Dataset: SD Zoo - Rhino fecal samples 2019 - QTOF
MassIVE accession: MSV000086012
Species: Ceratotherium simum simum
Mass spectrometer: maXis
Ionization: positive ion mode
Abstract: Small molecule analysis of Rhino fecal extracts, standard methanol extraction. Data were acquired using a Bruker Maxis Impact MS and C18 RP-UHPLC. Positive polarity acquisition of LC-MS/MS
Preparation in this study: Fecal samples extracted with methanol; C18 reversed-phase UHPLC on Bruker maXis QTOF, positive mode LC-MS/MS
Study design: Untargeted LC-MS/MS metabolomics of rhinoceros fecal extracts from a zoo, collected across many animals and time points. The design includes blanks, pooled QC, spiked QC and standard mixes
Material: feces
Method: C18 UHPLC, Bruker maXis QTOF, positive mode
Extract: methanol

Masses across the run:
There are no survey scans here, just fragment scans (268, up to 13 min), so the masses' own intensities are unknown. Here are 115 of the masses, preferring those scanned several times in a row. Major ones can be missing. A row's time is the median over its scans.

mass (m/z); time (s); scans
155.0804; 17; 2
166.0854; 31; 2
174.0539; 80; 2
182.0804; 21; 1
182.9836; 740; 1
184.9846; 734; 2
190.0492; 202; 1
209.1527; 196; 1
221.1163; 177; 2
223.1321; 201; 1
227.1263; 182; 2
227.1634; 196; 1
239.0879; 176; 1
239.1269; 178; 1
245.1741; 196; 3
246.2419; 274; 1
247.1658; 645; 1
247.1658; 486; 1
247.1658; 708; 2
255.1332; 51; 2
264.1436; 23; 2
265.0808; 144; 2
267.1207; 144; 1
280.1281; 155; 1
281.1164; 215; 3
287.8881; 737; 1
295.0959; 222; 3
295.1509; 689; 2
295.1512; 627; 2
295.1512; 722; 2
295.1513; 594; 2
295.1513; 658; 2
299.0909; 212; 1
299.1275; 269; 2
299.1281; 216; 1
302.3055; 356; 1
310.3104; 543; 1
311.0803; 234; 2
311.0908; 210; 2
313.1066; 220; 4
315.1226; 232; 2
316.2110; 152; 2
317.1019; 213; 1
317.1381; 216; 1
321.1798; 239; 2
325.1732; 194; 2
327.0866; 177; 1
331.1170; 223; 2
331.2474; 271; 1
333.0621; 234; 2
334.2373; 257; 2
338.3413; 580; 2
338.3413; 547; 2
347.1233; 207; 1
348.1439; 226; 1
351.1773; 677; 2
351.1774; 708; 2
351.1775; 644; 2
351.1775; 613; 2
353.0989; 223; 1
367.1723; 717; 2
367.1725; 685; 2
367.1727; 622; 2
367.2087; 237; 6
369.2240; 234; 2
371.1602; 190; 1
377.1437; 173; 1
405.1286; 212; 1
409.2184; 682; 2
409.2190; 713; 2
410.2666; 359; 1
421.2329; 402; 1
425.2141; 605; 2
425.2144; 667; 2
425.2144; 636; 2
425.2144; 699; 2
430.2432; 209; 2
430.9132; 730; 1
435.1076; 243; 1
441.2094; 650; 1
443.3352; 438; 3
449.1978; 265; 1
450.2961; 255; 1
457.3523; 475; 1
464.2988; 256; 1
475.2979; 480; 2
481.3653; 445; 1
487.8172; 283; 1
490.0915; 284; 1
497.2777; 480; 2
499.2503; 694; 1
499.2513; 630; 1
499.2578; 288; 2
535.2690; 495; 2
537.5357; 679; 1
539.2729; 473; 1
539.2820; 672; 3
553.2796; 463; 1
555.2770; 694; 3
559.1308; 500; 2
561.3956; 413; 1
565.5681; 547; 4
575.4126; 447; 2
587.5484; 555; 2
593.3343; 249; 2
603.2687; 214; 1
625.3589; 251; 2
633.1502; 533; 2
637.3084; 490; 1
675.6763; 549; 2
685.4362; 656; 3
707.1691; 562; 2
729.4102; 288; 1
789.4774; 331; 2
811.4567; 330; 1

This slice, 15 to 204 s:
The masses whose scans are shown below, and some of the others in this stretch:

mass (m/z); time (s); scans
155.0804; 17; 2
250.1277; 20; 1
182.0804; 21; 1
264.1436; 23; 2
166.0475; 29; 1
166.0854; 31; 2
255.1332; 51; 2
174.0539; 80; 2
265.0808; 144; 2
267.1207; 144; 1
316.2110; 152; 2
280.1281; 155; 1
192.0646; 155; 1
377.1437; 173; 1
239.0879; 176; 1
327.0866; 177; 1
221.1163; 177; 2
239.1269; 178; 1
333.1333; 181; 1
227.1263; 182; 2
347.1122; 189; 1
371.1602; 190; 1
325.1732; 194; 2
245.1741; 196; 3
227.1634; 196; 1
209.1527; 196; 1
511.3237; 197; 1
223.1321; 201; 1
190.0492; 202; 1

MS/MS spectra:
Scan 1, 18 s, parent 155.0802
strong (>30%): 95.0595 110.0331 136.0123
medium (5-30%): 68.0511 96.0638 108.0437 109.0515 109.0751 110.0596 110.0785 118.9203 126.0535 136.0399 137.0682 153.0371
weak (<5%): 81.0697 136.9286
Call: Ion C7H11N2O2+, likely [M+H]+ of C7H10N2O2; structure open.
Peaks:
81.0697 C6H9+ loss of CH2N2O2
95.0595 C5H7N2+ loss of C2H4O2
108.0437 C6H6NO+ loss of CH5NO
109.0751 C6H9N2+ loss of CH2O2
110.0596 C6H8NO+ loss of CH3NO
126.0535 C6H8NO2+ loss of CH3N
137.0682 C7H9N2O+ loss of H2O

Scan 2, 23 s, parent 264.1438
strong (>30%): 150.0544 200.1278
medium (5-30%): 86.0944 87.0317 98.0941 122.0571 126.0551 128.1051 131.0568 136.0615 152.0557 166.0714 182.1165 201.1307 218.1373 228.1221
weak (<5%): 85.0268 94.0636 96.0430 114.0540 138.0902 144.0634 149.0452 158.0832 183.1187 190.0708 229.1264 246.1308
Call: Ion C11H22NO6+, likely [M+H]+ of C11H21NO6; structure open. Likely class: Carboxylic acids and derivatives.
Chance of each structure for C11H21NO6 [M+H]+:
12% CC(C)CC(NCC(=O)C(O)C(O)CO)C(=O)O
11% CC(C)CC(NCC1(O)OCC(O)C1O)C(=O)O (in silico)
77% other
Peaks:
86.0944 C5H12N+
94.0636 C6H8N+
98.0941 C6H12N+
126.0551 C6H8NO2+
128.1051 C7H14NO+
150.0544 C8H8NO2+
152.0557 C4H10NO5+
182.1165 C10H16NO2+
190.0708 C7H12NO5+ loss of C4H10O
200.1278 C10H18NO3+ loss of CH2O2 + H2O
218.1373 C10H20NO4+ loss of CH2O2
228.1221 C11H18NO4+ loss of 2 H2O

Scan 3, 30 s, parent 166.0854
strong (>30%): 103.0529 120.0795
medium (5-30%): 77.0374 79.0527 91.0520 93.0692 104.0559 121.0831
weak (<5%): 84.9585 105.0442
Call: Putatively Phenylalanine (C9H11NO2, [M+H]+): NC(Cc1ccccc1)C(=O)O. Class: Organic acids and derivatives / Carboxylic acids and derivatives.
Peaks:
79.0527 C6H7+ (*c1ccccc1)
91.0520 C7H7+ benzyl/tropylium
93.0692 C7H9+ (*Cc1ccccc1)
103.0529 C8H7+ loss of CH5NO2
120.0795 C8H10N+ phenylalanine immonium

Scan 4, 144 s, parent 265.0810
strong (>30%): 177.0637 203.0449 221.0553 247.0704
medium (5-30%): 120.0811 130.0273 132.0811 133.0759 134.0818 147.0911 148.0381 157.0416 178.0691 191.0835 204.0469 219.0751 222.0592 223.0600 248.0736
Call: Ion C12H13N2O5+, likely [M+H]+ of C12H12N2O5; structure open. Likely class: Diazanaphthalenes.
Chance of each structure for C12H12N2O5 [M+H]+:
45% temodox, Cc1c(C(=O)OCCO)[n+]([O-])c2ccccc2[n+]1[O-]
55% other
Peaks:
120.0811 C8H10N+
132.0811 C9H10N+
133.0759 C8H9N2+
147.0911 C9H11N2+
148.0381 C8H6NO2+
177.0637 C9H9N2O2+ loss of C3H4O3
203.0449 C10H7N2O3+ loss of C2H6O2
219.0751 C11H11N2O3+ loss of CH2O2
221.0553 C10H9N2O4+ loss of C2H4O
247.0704 C12H11N2O4+ loss of H2O

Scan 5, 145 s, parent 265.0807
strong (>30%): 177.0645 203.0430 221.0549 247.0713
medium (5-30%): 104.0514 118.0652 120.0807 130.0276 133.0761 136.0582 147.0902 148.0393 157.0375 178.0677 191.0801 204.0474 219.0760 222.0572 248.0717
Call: Ion C12H13N2O5+, likely [M+H]+ of C12H12N2O5; structure open. Likely class: Diazanaphthalenes.
Chance of each structure for C12H12N2O5 [M+H]+:
45% temodox, Cc1c(C(=O)OCCO)[n+]([O-])c2ccccc2[n+]1[O-]
55% other
Peaks:
118.0652 C8H8N+
120.0807 C8H10N+
133.0761 C8H9N2+
147.0902 C9H11N2+
148.0393 C8H6NO2+
157.0375 C9H5N2O+
177.0645 C9H9N2O2+ loss of C3H4O3
191.0801 C10H11N2O2+ loss of C2H2O3
203.0430 C10H7N2O3+ loss of C2H6O2
219.0760 C11H11N2O3+ loss of CH2O2
221.0549 C10H9N2O4+ loss of C2H4O
247.0713 C12H11N2O4+ loss of H2O

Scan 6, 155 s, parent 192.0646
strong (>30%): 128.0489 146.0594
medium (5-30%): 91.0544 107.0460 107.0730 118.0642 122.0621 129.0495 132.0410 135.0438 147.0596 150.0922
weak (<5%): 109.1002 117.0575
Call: [M+H]+ of C10H9NO3. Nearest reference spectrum (2-oxo-2,3-dihydro-1H-indol-3-yl)acetic acid, O=C(O)CC1C(O)=Nc2ccccc21; the fit is partial, so an isomer is as likely. Ambiguous: 2-oxo-1,2,3,4-tetrahydroquinoline-4-carboxylic acid (O=C1CC(C(=O)O)c2ccccc2N1) fits too. Compound class: Organoheterocyclic compounds > Indoles and derivatives.
Peaks:
91.0544 C7H7+
118.0642 C8H8N+ loss of C2H2O3
128.0489 C9H6N+ loss of CH2O2 + H2O
146.0594 C9H8NO+ loss of CH2O2

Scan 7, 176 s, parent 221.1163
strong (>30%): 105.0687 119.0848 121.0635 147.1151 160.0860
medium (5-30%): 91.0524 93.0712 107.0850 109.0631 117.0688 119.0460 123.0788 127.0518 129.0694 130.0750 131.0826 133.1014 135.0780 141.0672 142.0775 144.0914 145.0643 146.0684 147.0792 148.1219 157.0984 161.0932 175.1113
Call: Composition C13H17O3+; not identified further.
Peaks:
91.0524 C7H7+
105.0687 C8H9+
107.0850 C8H11+
109.0631 C7H9O+
117.0688 C9H9+
119.0848 C9H11+
121.0635 C8H9O+
123.0788 C8H11O+ loss of C5H6O2
127.0518 C10H7+
129.0694 C10H9+ loss of C3H8O3
133.1014 C10H13+ loss of C3H4O3
135.0780 C9H11O+ loss of C4H6O2
141.0672 C11H9+
145.0643 C10H9O+ loss of C3H8O2
147.0792 C10H11O+ loss of C3H6O2
147.1151 C11H15+ loss of C2H2O3
157.0984 C12H13+ loss of CH2O2 + H2O
161.0932 C11H13O+ loss of C2H4O2
175.1113 C12H15O+ loss of CH2O2

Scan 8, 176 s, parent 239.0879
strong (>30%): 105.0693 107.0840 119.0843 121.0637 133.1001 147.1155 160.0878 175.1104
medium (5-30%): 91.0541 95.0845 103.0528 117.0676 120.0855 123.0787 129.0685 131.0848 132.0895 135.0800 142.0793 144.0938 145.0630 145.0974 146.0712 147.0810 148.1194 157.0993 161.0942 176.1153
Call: No formula scored well. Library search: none.

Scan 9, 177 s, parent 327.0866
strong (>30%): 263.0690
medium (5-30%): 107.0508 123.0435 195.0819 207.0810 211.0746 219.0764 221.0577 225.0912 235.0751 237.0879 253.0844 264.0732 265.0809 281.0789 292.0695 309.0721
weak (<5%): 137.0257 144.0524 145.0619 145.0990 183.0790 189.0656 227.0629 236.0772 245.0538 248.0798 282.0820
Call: Ion C18H15O6+, likely [M+H]+ of C18H14O6; structure open.
Peaks:
123.0435 C7H7O2+
211.0746 C14H11O2+
221.0577 C15H9O2+
225.0912 C15H13O2+
235.0751 C16H11O2+ loss of C2H4O4
237.0879 C16H13O2+ loss of C2H2O4
253.0844 C16H13O3+ loss of C2H2O3
263.0690 C17H11O3+ loss of CH2O2 + H2O
281.0789 C17H13O4+ loss of CH2O2
309.0721 C18H13O5+ loss of H2O

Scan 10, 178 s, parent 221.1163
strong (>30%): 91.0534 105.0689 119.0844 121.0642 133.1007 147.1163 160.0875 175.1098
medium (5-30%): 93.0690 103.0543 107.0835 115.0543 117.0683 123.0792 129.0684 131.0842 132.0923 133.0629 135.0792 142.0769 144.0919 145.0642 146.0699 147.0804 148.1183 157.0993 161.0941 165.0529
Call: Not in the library, but it fragments like 7,8-dihydroxy-3,5,7-trimethyl-8H-isochromen-6-one (CC1=CC2=C(C)C(=O)C(C)(O)C(O)C2=CO1) offset by -1.9793 = +CH2 -O. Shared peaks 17, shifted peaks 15. So [M+H]+ of C13H16O3. The formula is firmer than the structure.
Peaks:
91.0534 C7H7+
93.0690 C7H9+
103.0543 C8H7+
105.0689 C8H9+
107.0835 C8H11+
115.0543 C9H7+
117.0683 C9H9+
119.0844 C9H11+
121.0642 C8H9O+
123.0792 C8H11O+ loss of C5H6O2
129.0684 C10H9+ loss of C3H8O3
131.0842 C10H11+ loss of C3H6O3
133.0629 C9H9O+ loss of C4H8O2
133.1007 C10H13+ loss of C3H4O3
135.0792 C9H11O+ loss of C4H6O2
145.0642 C10H9O+ loss of C3H8O2
147.0804 C10H11O+ loss of C3H6O2
147.1163 C11H15+ loss of C2H2O3
157.0993 C12H13+ loss of CH2O2 + H2O
161.0941 C11H13O+ loss of C2H4O2
175.1098 C12H15O+ loss of CH2O2

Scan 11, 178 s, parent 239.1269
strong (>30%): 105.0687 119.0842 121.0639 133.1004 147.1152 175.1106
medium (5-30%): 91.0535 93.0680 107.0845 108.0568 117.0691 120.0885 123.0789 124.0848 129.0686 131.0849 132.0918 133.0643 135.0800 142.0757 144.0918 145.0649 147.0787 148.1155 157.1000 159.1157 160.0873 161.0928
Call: Ion C13H19O4+, likely [M+H]+ of C13H18O4; structure open.
Peaks:
91.0535 C7H7+
93.0680 C7H9+
105.0687 C8H9+
107.0845 C8H11+
117.0691 C9H9+
119.0842 C9H11+
121.0639 C8H9O+
123.0789 C8H11O+
129.0686 C10H9+
131.0849 C10H11+
133.0643 C9H9O+
133.1004 C10H13+
135.0800 C9H11O+
145.0649 C10H9O+
147.0787 C10H11O+ loss of C3H8O3
147.1152 C11H15+ loss of C2H4O4
157.1000 C12H13+
159.1157 C12H15+ loss of CH4O4
175.1106 C12H15O+ loss of CH2O2 + H2O

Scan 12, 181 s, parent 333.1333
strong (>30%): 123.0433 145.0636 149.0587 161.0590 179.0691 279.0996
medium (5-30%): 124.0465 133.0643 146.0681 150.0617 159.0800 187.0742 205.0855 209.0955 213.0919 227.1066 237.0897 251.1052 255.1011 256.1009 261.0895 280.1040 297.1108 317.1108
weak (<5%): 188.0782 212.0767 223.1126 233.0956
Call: Tentative composition C18H21O6+.
Peaks:
123.0433 C7H7O2+
133.0643 C9H9O+
145.0636 C10H9O+
149.0587 C9H9O2+
159.0800 C11H11O+
161.0590 C10H9O2+
179.0691 C10H11O3+
187.0742 C12H11O2+
205.0855 C12H13O3+
209.0955 C15H13O+
227.1066 C15H15O2+
237.0897 C16H13O2+
251.1052 C17H15O2+
255.1011 C16H15O3+ loss of C2H6O3
261.0895 C18H13O2+
279.0996 C18H15O3+ loss of 3 H2O
297.1108 C18H17O4+ loss of 2 H2O

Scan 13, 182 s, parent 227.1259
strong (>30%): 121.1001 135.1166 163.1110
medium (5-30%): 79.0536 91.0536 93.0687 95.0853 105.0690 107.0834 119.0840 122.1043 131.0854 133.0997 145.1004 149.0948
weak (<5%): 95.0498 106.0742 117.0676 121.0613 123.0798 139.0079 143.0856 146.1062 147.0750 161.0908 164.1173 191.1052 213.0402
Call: Ion C12H19O4+, likely [M+H]+ of C12H18O4; structure open.
Chance of each structure for C12H18O4 [M+H]+:
16% 12-hydroxyjasmonic acid, O=C(O)CC1CCC(=O)C1CC=CCCO
10% 5-[4-(5-oxooxolan-2-yl)butyl]oxolan-2-one, O=C1CCC(CCCCC2CCC(=O)O2)O1
3% 3-(2-oxo-1-oxaspiro[4.5]decan-4-yl)propanoic acid, O=C(O)CCC1CC(=O)OC12CCCCC2
71% other
Peaks:
79.0536 C6H7+
91.0536 C7H7+
93.0687 C7H9+
95.0498 C6H7O+
95.0853 C7H11+
105.0690 C8H9+
107.0834 C8H11+
117.0676 C9H9+
119.0840 C9H11+
121.1001 C9H13+
123.0798 C8H11O+
131.0854 C10H11+
133.0997 C10H13+ loss of C2H6O4
135.1166 C10H15+ loss of C2H4O4
145.1004 C11H13+
149.0948 C10H13O+ loss of C2H6O3
163.1110 C11H15O+ loss of CH2O2 + H2O
191.1052 C12H15O2+ loss of 2 H2O

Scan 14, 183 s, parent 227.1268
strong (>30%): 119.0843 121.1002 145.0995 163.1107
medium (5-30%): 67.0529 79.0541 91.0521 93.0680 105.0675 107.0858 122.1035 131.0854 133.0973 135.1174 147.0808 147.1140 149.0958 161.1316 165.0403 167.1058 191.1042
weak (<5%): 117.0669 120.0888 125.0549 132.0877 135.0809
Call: Ion C12H19O4+, likely [M+H]+ of C12H18O4; structure open.
Chance of each structure for C12H18O4 [M+H]+:
16% 12-hydroxyjasmonic acid, O=C(O)CC1CCC(=O)C1CC=CCCO
10% 5-[4-(5-oxooxolan-2-yl)butyl]oxolan-2-one, O=C1CCC(CCCCC2CCC(=O)O2)O1
3% 3-(2-oxo-1-oxaspiro[4.5]decan-4-yl)propanoic acid, O=C(O)CCC1CC(=O)OC12CCCCC2
71% other
Peaks:
67.0529 C5H7+
79.0541 C6H7+
91.0521 C7H7+
93.0680 C7H9+
105.0675 C8H9+
107.0858 C8H11+
119.0843 C9H11+
121.1002 C9H13+
131.0854 C10H11+
135.0809 C9H11O+ loss of C3H8O3
145.0995 C11H13+
147.0808 C10H11O+
147.1140 C11H15+ loss of CH4O4
149.0958 C10H13O+ loss of C2H6O3
163.1107 C11H15O+ loss of CH2O2 + H2O
167.1058 C10H15O2+ loss of C2H4O2
191.1042 C12H15O2+ loss of 2 H2O

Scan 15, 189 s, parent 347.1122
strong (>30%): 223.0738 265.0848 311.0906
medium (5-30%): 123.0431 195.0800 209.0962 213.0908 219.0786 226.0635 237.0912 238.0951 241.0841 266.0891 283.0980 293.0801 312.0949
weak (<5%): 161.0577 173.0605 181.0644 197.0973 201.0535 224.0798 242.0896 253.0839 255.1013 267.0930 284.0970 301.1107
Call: Tentative composition C18H19O7+.
Peaks:
123.0431 C7H7O2+
195.0800 C14H11O+
201.0535 C12H9O3+
209.0962 C15H13O+
213.0908 C14H13O2+
219.0786 C16H11O+
223.0738 C15H11O2+
237.0912 C16H13O2+
241.0841 C15H13O3+
265.0848 C17H13O3+
293.0801 C18H13O4+ loss of 3 H2O
311.0906 C18H15O5+ loss of 2 H2O

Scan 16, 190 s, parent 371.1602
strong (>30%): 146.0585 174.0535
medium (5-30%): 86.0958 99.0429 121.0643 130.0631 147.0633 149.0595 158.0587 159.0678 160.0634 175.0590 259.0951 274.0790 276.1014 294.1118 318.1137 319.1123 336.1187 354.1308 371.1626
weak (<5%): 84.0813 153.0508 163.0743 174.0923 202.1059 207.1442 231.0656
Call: Composition C20H23N2O5+; not identified further.
Peaks:
84.0813 C5H10N+
86.0958 C5H12N+
99.0429 C5H7O2+
121.0643 C8H9O+
130.0631 C9H8N+
146.0585 C9H8NO+
149.0595 C9H9O2+
153.0508 C3H9N2O5+
158.0587 C10H8NO+
163.0743 C10H11O2+
174.0535 C10H8NO2+
202.1059 C9H16NO4+
231.0656 C13H11O4+
259.0951 C15H15O4+
276.1014 C18H14NO2+
294.1118 C18H16NO3+ loss of C2H7NO2
336.1187 C20H18NO4+ loss of H2O + NH3
354.1308 C20H20NO5+ loss of NH3

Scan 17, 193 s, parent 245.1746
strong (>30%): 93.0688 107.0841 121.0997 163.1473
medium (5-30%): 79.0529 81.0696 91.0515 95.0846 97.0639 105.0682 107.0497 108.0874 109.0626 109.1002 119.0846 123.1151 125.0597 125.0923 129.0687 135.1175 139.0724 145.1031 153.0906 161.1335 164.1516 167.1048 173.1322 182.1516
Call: Ion C13H25O4+, likely [M+H]+ of C13H24O4; structure open. Likely class: Prenol lipids.
Peaks:
79.0529 C6H7+
81.0696 C6H9+
93.0688 C7H9+
95.0846 C7H11+
97.0639 C6H9O+
105.0682 C8H9+
107.0497 C7H7O+
107.0841 C8H11+
109.0626 C7H9O+
109.1002 C8H13+
119.0846 C9H11+
121.0997 C9H13+
123.1151 C9H15+
125.0597 C7H9O2+
129.0687 C10H9+
163.1473 C12H19+
167.1048 C10H15O2+
173.1322 C13H17+

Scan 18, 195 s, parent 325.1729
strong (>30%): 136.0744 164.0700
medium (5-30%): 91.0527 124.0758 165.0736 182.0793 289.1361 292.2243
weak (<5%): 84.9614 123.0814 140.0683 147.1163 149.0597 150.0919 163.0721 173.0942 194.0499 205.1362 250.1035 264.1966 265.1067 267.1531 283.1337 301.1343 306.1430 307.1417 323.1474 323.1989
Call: Tentative composition C16H25N2O5+. A better scan would help confirm this.
Peaks:
91.0527 C7H7+
124.0758 C7H10NO+
136.0744 C8H10NO+
147.1163 C11H15+
164.0700 C9H10NO2+
182.0793 C9H12NO3+

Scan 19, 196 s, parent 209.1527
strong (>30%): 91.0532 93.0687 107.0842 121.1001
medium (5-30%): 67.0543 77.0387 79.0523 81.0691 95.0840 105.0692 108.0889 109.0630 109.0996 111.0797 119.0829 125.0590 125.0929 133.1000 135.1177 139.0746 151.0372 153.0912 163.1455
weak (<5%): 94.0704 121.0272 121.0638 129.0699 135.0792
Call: Appears at about the same time as scan 17, and the two masses fit one molecule, C13H24O4, as [M+H]+ there and [M+H-2H2O]+ here. So this ion is probably C13H21O2+.
Peaks:
67.0543 C5H7+
77.0387 C6H5+
79.0523 C6H7+
81.0691 C6H9+
91.0532 C7H7+
93.0687 C7H9+
95.0840 C7H11+
105.0692 C8H9+
107.0842 C8H11+
109.0630 C7H9O+
109.0996 C8H13+
111.0797 C7H11O+ loss of C6H10O
119.0829 C9H11+ loss of C4H10O2
121.1001 C9H13+ loss of C4H8O2
125.0590 C7H9O2+ loss of C6H12
129.0699 C10H9+
133.1000 C10H13+ loss of C3H8O2
135.0792 C9H11O+ loss of C4H10O
139.0746 C8H11O2+ loss of C5H10
153.0912 C9H13O2+ loss of C4H8
163.1455 C12H19+ loss of CH2O2

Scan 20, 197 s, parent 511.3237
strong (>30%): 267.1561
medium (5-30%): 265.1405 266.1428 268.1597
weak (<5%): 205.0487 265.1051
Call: Appears at about the same time as scan 17, and together they fit one molecule, C13H24O4, as [M+H]+ there and [2M+Na]+ here. That would make the ion C26H48NaO8+.

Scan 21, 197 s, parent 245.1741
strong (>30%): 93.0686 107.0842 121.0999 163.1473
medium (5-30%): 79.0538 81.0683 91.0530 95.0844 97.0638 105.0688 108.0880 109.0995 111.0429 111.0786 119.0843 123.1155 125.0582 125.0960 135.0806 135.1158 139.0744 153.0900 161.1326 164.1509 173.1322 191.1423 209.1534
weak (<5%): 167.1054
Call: Ion C13H25O4+, likely [M+H]+ of C13H24O4; structure open. Likely class: Prenol lipids.
Peaks:
79.0538 C6H7+
81.0683 C6H9+
91.0530 C7H7+
93.0686 C7H9+
95.0844 C7H11+
97.0638 C6H9O+
105.0688 C8H9+
107.0842 C8H11+
109.0995 C8H13+
111.0429 C6H7O2+
111.0786 C7H11O+
119.0843 C9H11+
121.0999 C9H13+
123.1155 C9H15+
125.0582 C7H9O2+
125.0960 C8H13O+
135.1158 C10H15+
161.1326 C12H17+
163.1473 C12H19+
173.1322 C13H17+
191.1423 C13H19O+ loss of 3 H2O
209.1534 C13H21O2+ loss of 2 H2O

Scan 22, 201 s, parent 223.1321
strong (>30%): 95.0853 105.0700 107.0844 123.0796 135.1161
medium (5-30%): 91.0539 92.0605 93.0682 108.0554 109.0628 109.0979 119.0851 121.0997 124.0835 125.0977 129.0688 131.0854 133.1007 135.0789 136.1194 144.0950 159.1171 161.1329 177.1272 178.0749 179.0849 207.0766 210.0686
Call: Composition C13H19O3+; not identified further.
Peaks:
91.0539 C7H7+
93.0682 C7H9+
95.0853 C7H11+
105.0700 C8H9+
107.0844 C8H11+
109.0628 C7H9O+
119.0851 C9H11+
121.0997 C9H13+
123.0796 C8H11O+
129.0688 C10H9+
131.0854 C10H11+ loss of C3H8O3
133.1007 C10H13+ loss of C3H6O3
135.0789 C9H11O+ loss of C4H8O2
135.1161 C10H15+ loss of C3H4O3
159.1171 C12H15+ loss of CH2O2 + H2O
177.1272 C12H17O+ loss of CH2O2

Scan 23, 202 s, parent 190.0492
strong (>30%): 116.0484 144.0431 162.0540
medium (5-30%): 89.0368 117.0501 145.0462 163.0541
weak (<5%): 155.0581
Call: [M+H]+ of C10H7NO3; a weak lead is Kynurenic acid, O=C(O)c1cc(=O)c2ccccc2[nH]1 or something close to it. Likely class: Quinolines and derivatives.
Chance of each structure for C10H7NO3 [M+H]+:
48% Kynurenic acid, O=C(O)c1cc(=O)c2ccccc2[nH]1
5% 8-hydroxy-2-quinolinecarboxylic acid, O=C(O)c1ccc2cccc(O)c2n1
47% other
Peaks:
89.0368 C7H5+
116.0484 C8H6N+ loss of C2H2O3
144.0431 C9H6NO+ loss of CH2O2
162.0540 C9H8NO2+ loss of CO

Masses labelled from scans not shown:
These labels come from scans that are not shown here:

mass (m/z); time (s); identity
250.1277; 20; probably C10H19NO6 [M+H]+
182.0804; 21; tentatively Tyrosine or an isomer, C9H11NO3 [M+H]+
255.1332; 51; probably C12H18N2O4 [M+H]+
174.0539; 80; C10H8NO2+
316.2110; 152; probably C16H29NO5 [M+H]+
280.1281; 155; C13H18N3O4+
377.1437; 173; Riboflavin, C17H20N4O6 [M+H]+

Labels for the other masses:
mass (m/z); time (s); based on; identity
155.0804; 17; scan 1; probably C7H10N2O2 [M+H]+
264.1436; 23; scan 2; probably C11H21NO6 [M+H]+
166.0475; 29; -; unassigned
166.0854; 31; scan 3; putatively Phenylalanine, C9H11NO2 [M+H]+
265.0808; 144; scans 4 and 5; probably C12H12N2O5 [M+H]+
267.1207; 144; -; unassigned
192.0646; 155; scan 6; tentatively (2-oxo-2,3-dihydro-1H-indol-3-yl)acetic acid or an isomer, C10H9NO3 [M+H]+
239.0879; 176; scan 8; unassigned
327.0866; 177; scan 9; probably C18H14O6 [M+H]+
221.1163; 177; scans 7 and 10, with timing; probably [M+H-H2O]+ of the molecule that gives 239.1269 (C13H18O4)
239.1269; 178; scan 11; probably C13H18O4 [M+H]+
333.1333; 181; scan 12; tentatively C18H21O6+
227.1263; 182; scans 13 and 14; probably C12H18O4 [M+H]+
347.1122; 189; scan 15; tentatively C18H19O7+
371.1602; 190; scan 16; C20H23N2O5+
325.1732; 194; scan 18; tentatively C16H25N2O5+
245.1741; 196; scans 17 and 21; probably C13H24O4 [M+H]+
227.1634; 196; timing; probably [M+H-H2O]+ of the molecule that gives 245.1741 (C13H24O4)
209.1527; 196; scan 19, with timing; probably [M+H-2H2O]+ of the molecule that gives 245.1741 (C13H24O4)
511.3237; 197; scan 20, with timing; probably [2M+Na]+ of the molecule that gives 245.1741 (C13H24O4)
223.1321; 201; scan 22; C13H19O3+
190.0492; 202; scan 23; tentatively Kynurenic acid or an isomer, C10H7NO3 [M+H]+

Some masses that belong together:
- At 178 s, 2 masses probably come from one molecule, C13H18O4: 239.1269 [M+H]+ and 221.1163 [M+H-H2O]+.
- At 196 s, 4 masses probably come from one molecule, C13H24O4: 245.1741 [M+H]+, 227.1634 [M+H-H2O]+, 209.1527 [M+H-2H2O]+ and 511.3237 [2M+Na]+.